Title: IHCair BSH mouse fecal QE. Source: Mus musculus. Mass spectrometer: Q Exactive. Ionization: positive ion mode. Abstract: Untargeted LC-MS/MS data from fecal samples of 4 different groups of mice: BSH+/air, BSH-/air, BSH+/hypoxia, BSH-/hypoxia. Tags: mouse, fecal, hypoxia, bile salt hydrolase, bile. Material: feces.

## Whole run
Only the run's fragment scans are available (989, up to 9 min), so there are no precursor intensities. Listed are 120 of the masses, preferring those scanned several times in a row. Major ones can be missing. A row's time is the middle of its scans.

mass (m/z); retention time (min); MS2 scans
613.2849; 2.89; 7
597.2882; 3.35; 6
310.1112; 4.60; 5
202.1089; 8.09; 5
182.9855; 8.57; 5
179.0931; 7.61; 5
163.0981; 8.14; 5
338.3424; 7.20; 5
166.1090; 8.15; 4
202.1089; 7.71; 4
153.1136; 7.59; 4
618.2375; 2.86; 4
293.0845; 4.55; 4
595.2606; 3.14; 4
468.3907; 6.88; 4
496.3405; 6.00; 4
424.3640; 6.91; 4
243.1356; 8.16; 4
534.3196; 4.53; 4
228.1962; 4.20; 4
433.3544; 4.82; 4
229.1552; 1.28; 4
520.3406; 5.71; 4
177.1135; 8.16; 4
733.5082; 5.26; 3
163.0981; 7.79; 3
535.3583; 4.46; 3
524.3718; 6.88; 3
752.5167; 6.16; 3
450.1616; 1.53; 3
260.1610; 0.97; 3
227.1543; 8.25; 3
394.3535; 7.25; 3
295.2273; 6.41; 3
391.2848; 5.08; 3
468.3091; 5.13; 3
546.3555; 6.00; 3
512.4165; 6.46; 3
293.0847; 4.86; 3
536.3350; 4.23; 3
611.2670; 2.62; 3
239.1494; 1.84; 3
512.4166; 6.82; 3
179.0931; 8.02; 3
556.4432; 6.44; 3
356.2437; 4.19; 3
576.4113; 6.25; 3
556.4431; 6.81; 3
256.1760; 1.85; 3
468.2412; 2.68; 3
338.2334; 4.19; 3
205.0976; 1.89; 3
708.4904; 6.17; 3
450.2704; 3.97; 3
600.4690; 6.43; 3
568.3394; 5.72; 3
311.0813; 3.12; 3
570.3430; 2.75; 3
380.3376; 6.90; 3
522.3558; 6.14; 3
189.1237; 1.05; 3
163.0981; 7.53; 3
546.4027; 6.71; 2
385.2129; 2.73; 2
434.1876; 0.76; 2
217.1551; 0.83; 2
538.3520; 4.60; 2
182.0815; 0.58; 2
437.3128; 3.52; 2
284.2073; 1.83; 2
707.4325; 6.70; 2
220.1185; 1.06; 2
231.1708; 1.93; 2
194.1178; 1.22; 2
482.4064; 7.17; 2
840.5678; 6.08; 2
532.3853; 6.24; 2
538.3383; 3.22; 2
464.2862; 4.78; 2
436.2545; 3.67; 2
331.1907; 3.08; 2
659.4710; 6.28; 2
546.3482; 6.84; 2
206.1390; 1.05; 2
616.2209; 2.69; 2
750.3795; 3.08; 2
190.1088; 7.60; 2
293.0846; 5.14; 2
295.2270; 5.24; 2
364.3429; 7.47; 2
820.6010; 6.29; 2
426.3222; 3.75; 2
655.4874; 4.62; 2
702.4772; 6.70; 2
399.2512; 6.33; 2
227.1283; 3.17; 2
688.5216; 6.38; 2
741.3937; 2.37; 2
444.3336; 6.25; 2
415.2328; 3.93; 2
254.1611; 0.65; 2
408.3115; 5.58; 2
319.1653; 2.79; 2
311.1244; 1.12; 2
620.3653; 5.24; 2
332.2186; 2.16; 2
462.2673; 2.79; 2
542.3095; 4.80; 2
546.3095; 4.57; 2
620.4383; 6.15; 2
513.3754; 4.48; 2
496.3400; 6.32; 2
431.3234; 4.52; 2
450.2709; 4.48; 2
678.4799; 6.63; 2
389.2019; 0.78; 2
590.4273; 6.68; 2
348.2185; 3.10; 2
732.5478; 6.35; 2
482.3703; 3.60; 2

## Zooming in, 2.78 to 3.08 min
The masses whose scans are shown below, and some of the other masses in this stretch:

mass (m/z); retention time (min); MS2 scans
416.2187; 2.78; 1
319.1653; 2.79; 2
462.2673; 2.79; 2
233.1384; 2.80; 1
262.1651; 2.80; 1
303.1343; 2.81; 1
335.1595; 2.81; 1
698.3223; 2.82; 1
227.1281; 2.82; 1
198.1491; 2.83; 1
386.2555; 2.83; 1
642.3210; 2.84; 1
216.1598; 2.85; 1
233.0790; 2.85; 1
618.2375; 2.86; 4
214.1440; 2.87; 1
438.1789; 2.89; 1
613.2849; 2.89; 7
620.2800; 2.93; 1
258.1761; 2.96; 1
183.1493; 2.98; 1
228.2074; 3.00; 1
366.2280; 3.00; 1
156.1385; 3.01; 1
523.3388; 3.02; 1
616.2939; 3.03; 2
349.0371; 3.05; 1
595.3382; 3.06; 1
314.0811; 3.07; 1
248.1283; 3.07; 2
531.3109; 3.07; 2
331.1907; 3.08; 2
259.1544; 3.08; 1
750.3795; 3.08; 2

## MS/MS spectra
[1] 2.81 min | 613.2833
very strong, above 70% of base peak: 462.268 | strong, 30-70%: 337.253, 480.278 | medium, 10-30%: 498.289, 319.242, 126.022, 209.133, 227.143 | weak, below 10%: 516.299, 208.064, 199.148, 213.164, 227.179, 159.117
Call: The ion is C26H49N2O10S2+.

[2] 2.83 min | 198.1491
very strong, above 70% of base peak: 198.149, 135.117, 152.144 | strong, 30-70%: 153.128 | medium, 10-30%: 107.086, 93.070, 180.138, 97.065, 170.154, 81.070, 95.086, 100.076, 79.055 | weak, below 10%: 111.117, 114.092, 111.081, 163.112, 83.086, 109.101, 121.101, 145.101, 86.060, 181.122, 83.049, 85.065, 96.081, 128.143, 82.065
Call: The ion is C11H20NO2+. Confidence 1.00.
Annotated peaks: 79.055 C6H7+ (C5H13NO2 lost); 81.070 C6H9+ (C5H11NO2 lost); 83.049 C5H7O+ (C6H13NO lost); 83.086 C6H11+ (C5H9NO2 lost); 85.065 C5H9O+ (C6H11NO lost); 86.060 C4H8NO+ (C7H12O lost); 93.070 C7H9+ (C4H11NO2 lost); 95.086 C7H11+ (C4H9NO2 lost); 96.081 C6H10N+ (C5H10O2 lost); 97.065 C6H9O+ (C5H11NO lost); 100.076 C5H10NO+ (C6H10O lost); 107.086 C8H11+ (C3H9NO2 lost); 109.101 C8H13+ (C3H7NO2 lost); 111.081 C7H11O+ (C4H9NO lost); 111.117 C8H15+ (C3H5NO2 lost); 114.092 C6H12NO+ (C5H8O lost); 121.101 C9H13+ (C2H7NO2 lost); 135.117 C10H15+ (CH5NO2 lost); 145.101 C11H13+ (2 H2O + NH3 lost); 152.144 C10H18N+ (CH2O2 lost); 153.128 C10H17O+ (CH3NO lost); 163.112 C11H15O+ (H2O + NH3 lost); 170.154 C10H20NO+ (CO lost); 180.138 C11H18NO+ (H2O lost); 181.122 C11H17O2+ (NH3 lost); 198.149 C11H20NO2+ precursor

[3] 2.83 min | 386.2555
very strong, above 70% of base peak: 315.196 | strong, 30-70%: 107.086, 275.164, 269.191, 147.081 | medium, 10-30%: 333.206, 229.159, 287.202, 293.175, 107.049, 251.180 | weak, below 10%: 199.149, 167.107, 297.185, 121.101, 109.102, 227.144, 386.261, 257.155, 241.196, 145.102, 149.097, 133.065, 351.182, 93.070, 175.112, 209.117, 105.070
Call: Likely formula C20H32O6 ([M+NH4]+, ion C20H36NO6+). Confidence 0.97.
Annotated peaks: 107.049 C7H7O+; 107.086 C8H11+; 109.102 C8H13+; 121.101 C9H13+; 145.102 C11H13+; 147.081 C10H11O+; 167.107 C10H15O2+; 199.149 C15H19+; 241.196 C18H25+; 251.180 C19H23+; 269.191 C19H25O+; 275.164 C17H23O3+; 287.202 C19H27O2+; 293.175 C17H25O4+; 297.185 C20H25O2+; 315.196 C20H27O3+; 333.206 C20H29O4+ (2 H2O + NH3 lost)

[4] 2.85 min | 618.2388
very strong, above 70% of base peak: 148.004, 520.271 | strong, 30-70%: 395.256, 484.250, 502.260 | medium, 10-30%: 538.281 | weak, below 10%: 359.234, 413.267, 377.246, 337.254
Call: [M+Na]+ of C26H45NO10S2; a weak lead is 3-Sulfocholyltaurine, CC(CCC(=O)NCCS(=O)(=O)O)C1CCC2C3C(O)CC4CC(OS(=O)(=O)O)CCC4(C)C3CC(O)C12C or something close to it. Confidence 0.52. Likely class: Steroids and steroid derivatives.
Annotated peaks: 413.267 C24H38NaO4+; 484.250 C25H40O7S+•; 502.260 C25H42O8S+•; 520.271 C26H43NNaO6S+ (H2O4S lost); 538.281 C26H45NNaO7S+ (SO3 lost)
Candidates for C26H45NO10S2 [M+Na]+, with the chance of each: 14% 3-Sulfocholyltaurine, CC(CCC(=O)NCCS(=O)(=O)O)C1CCC2C3C(O)CC4CC(OS(=O)(=O)O)CCC4(C)C3CC(O)C12C; 9% CC(CCC(=O)NCCS(=O)(=O)O)C1CCC2C3C(OS(=O)(=O)O)CC4CC(O)CCC4(C)C3CC(O)C12C; 7% CC(CCC(=O)NCCS(=O)(=O)O)C1CCC2C3C(OS(=O)(=O)O)C(O)C4CC(O)CCC4(C)C3CCC12C; 70% other

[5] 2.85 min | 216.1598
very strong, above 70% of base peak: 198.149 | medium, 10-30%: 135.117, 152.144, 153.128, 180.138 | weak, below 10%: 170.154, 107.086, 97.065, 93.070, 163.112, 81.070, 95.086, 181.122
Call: Likely formula C11H21NO3 ([M+H]+, ion C11H22NO3+). Confidence 1.00.
Annotated peaks: 81.070 C6H9+ (C5H13NO3 lost); 93.070 C7H9+; 97.065 C6H9O+ (C5H13NO2 lost); 107.086 C8H11+; 135.117 C10H15+; 152.144 C10H18N+ (CH2O2 + H2O lost); 153.128 C10H17O+ (CH5NO2 lost); 163.112 C11H15O+ (2 H2O + NH3 lost); 170.154 C10H20NO+ (CH2O2 lost); 180.138 C11H18NO+ (2 H2O lost); 198.149 C11H20NO2+ (H2O lost)
Candidates for C11H21NO3 [M+H]+, with the chance of each: 19% 11-amino-11-oxoundecanoic acid, NC(=O)CCCCCCCCCC(=O)O (in silico); 3% 11-amino-2-oxoundecanoic acid, NCCCCCCCCCC(=O)C(=O)O; 78% other

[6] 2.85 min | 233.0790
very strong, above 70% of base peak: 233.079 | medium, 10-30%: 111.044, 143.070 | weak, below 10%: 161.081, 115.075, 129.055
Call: Tentative composition C11H14NaO4+. Confidence 0.54.
Annotated peaks: 111.044 C6H7O2+ (C5H7NaO2 lost); 115.075 C6H11O2+ (C5H3NaO2 lost); 129.055 C6H9O3+ (C5H5NaO lost); 143.070 C7H11O3+ (C4H3NaO lost); 161.081 C7H13O4+ (C4HNa lost); 233.079 C11H14NaO4+ precursor

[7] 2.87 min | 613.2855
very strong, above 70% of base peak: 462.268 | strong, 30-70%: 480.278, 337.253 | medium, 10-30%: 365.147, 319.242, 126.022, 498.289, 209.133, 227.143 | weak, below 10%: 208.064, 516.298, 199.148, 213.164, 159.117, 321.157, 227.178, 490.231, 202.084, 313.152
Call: The ion is C26H49N2O10S2+. A better scan would help confirm this.

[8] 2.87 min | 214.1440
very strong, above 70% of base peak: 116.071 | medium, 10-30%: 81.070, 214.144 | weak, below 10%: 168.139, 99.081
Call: Likely formula C11H19NO3 ([M+H]+, ion C11H20NO3+). Confidence 1.00.
Annotated peaks: 81.070 C6H9+ (C5H11NO3 lost); 99.081 C6H11O+ (C5H9NO2 lost); 116.071 C5H10NO2+ (C6H10O lost); 168.139 C10H18NO+ (CH2O2 lost); 214.144 C11H20NO3+ precursor
Candidates for C11H19NO3 [M+H]+, with the chance of each: 10% 1-(4-methylpentanoyl)pyrrolidine-2-carboxylic acid, CC(C)CCC(=O)N1CCCC1C(=O)O (in silico); 4% 1-hexanoylpyrrolidine-2-carboxylic acid, CCCCCC(=O)N1CCCC1C(=O)O; 86% other

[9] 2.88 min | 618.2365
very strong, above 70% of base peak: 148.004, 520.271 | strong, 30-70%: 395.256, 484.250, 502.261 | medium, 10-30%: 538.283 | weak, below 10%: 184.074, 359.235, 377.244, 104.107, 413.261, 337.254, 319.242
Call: [M+Na]+ of C26H45NO10S2; a weak lead is 3-Sulfocholyltaurine, CC(CCC(=O)NCCS(=O)(=O)O)C1CCC2C3C(O)CC4CC(OS(=O)(=O)O)CCC4(C)C3CC(O)C12C or something close to it. Confidence 0.52. Likely class: Steroids and steroid derivatives.
Annotated peaks: 104.107 C5H14NO+; 484.250 C25H40O7S+•; 502.261 C25H42O8S+•; 520.271 C26H43NNaO6S+ (H2O4S lost); 538.283 C26H45NNaO7S+ (SO3 lost)
Candidates for C26H45NO10S2 [M+Na]+, with the chance of each: 14% 3-Sulfocholyltaurine, CC(CCC(=O)NCCS(=O)(=O)O)C1CCC2C3C(O)CC4CC(OS(=O)(=O)O)CCC4(C)C3CC(O)C12C; 9% CC(CCC(=O)NCCS(=O)(=O)O)C1CCC2C3C(OS(=O)(=O)O)CC4CC(O)CCC4(C)C3CC(O)C12C; 7% CC(CCC(=O)NCCS(=O)(=O)O)C1CCC2C3C(OS(=O)(=O)O)C(O)C4CC(O)CCC4(C)C3CCC12C; 70% other

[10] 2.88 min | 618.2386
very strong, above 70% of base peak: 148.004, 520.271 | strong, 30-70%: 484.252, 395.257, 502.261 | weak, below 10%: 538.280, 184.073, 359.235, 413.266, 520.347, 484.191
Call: [M+Na]+ of C26H45NO10S2; a weak lead is 3-Sulfocholyltaurine, CC(CCC(=O)NCCS(=O)(=O)O)C1CCC2C3C(O)CC4CC(OS(=O)(=O)O)CCC4(C)C3CC(O)C12C or something close to it. Confidence 0.51. Likely class: Steroids and steroid derivatives.
Annotated peaks: 502.261 C25H42O8S+•; 520.271 C26H43NNaO6S+ (H2O4S lost); 538.280 C26H45NNaO7S+ (SO3 lost)
Candidates for C26H45NO10S2 [M+Na]+, with the chance of each: 14% 3-Sulfocholyltaurine, CC(CCC(=O)NCCS(=O)(=O)O)C1CCC2C3C(O)CC4CC(OS(=O)(=O)O)CCC4(C)C3CC(O)C12C; 9% CC(CCC(=O)NCCS(=O)(=O)O)C1CCC2C3C(OS(=O)(=O)O)CC4CC(O)CCC4(C)C3CC(O)C12C; 7% CC(CCC(=O)NCCS(=O)(=O)O)C1CCC2C3C(OS(=O)(=O)O)C(O)C4CC(O)CCC4(C)C3CCC12C; 70% other

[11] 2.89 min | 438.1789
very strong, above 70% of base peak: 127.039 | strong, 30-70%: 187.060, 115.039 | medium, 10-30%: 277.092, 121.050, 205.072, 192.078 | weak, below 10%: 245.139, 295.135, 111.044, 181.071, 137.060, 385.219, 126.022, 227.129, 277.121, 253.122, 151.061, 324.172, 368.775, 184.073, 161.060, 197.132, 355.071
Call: Fragments with one fitting formula: 151.061 C5H11O5+, 137.060 C8H9O2+, 127.039 C6H7O3+, 121.050 C4H9O4+, 115.039 C5H7O3+, 111.044 C6H7O2+.

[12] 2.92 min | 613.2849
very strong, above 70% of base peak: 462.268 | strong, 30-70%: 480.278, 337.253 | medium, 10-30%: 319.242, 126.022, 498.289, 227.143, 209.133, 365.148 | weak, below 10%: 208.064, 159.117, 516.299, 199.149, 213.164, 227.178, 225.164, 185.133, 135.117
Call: The ion is C26H49N2O10S2+.

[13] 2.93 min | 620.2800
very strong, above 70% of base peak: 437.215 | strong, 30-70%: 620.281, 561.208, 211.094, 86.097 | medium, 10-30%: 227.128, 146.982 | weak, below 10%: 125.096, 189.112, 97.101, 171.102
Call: Neutral losses: C3H9N to 561.208. Fragments with one fitting formula: 125.096 C8H13O+, 86.097 C5H12N+.

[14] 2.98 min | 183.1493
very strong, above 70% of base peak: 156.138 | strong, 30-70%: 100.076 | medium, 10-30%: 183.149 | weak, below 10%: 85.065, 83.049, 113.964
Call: The ion is C10H19N2O+. Confidence 0.99.
Annotated peaks: 83.049 C5H7O+ (C5H12N2 lost); 85.065 C5H9O+ (C5H10N2 lost); 100.076 C5H10NO+ (C5H9N lost); 156.138 C9H18NO+ (HCN lost); 183.149 C10H19N2O+ precursor

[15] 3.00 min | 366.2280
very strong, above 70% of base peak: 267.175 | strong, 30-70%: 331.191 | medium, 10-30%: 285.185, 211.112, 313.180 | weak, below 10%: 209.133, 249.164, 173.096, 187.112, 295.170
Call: Likely formula C20H28O5 ([M+NH4]+, ion C20H32NO5+). Confidence 0.98. Likely class: Prenol lipids.
Annotated peaks: 249.164 C19H21+; 267.175 C19H23O+; 285.185 C19H25O2+; 313.180 C20H25O3+ (2 H2O + NH3 lost); 331.191 C20H27O4+ (H2O + NH3 lost)

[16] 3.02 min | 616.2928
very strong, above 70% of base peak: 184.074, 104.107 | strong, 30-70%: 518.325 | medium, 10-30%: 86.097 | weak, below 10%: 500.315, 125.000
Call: Fragments with one fitting formula: 104.107 C5H14NO+, 86.097 C5H12N+.

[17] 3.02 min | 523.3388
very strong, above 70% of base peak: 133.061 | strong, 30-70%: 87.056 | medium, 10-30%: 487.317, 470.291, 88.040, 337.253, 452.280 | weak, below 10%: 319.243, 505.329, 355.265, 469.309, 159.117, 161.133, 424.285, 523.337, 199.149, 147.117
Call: Likely formula C28H46N2O7 ([M+H]+, ion C28H47N2O7+). Confidence 0.98.
Annotated peaks: 87.056 C3H7N2O+; 88.040 C3H6NO2+; 133.061 C4H9N2O3+; 159.117 C12H15+; 161.133 C12H17+; 355.265 C24H35O2+ (C4H12N2O5 lost); 452.280 C28H38NO4+; 469.309 C28H41N2O4+ (3 H2O lost); 470.291 C28H40NO5+ (2 H2O + NH3 lost); 487.317 C28H43N2O5+ (2 H2O lost); 505.329 C28H45N2O6+ (H2O lost); 523.337 C28H47N2O7+ precursor

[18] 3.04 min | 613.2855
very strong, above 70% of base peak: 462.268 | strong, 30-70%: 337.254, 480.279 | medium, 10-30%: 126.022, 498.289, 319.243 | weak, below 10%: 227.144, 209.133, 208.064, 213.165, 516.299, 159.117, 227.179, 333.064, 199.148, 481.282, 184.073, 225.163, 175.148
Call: The ion is C26H49N2O10S2+.

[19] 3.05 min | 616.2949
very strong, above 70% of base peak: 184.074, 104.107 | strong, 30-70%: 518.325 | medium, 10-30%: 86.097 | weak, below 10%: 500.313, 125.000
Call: Candidate ion formulas, none certain: C33H46NO8S+, score 0.54. Top candidate: [M+H]+ of C33H45NO8S. If C33H46NO8S+: assigned product ions: 104.107 C5H14NO+, 86.097 C5H12N+.

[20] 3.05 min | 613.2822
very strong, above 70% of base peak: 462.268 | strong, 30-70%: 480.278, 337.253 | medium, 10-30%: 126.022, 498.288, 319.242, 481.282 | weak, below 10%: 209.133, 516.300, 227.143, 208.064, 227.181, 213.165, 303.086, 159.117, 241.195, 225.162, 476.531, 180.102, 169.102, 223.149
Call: The ion is C26H49N2O10S2+.

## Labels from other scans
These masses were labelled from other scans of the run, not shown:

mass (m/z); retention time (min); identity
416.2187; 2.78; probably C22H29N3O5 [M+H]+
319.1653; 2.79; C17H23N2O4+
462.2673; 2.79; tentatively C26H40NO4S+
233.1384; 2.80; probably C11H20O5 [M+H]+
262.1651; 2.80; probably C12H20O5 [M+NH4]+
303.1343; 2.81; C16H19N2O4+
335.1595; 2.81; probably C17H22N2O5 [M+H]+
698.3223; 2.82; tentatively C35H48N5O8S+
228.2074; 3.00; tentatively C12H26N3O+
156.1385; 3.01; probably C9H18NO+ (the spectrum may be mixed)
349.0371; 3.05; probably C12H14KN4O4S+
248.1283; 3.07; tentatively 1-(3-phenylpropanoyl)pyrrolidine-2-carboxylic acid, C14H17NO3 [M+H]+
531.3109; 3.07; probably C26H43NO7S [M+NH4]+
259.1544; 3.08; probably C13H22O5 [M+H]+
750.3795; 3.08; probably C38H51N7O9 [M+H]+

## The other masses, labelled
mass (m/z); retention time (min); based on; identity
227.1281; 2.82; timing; probably [M+H-H2O]+ of the molecule that gives 262.1651 (C12H20O5)
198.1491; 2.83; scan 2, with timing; probably [M+H-H2O]+ of the molecule that gives 216.1598 (C11H21NO3)
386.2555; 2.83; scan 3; probably C20H32O6 [M+NH4]+
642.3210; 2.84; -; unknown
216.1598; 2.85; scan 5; probably C11H21NO3 [M+H]+
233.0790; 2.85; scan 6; tentatively C11H14NaO4+
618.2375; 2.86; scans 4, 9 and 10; tentatively 3-Sulfocholyltaurine or an isomer, C26H45NO10S2 [M+Na]+
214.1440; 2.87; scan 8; probably C11H19NO3 [M+H]+
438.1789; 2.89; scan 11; unknown
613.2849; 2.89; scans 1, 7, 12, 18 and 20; probably C26H49N2O10S2+
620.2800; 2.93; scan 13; unknown
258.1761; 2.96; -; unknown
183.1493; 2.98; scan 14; C10H19N2O+
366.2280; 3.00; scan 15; probably C20H28O5 [M+NH4]+
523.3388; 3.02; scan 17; probably C28H46N2O7 [M+H]+
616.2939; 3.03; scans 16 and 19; unknown
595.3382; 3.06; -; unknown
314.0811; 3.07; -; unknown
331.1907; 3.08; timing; probably [M+H-H2O]+ of the molecule that gives 366.2280 (C20H28O5)

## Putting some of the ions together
- At 2.80 min, 2 masses probably come from one molecule, C12H20O5: 262.1651 [M+NH4]+ and 227.1281 [M+H-H2O]+.
- At 2.85 min, 2 masses probably come from one molecule, C11H21NO3: 216.1598 [M+H]+ and 198.1491 [M+H-H2O]+.
- At 3.00 min, 2 masses probably come from one molecule, C20H28O5: 366.2280 [M+NH4]+ and 331.1907 [M+H-H2O]+.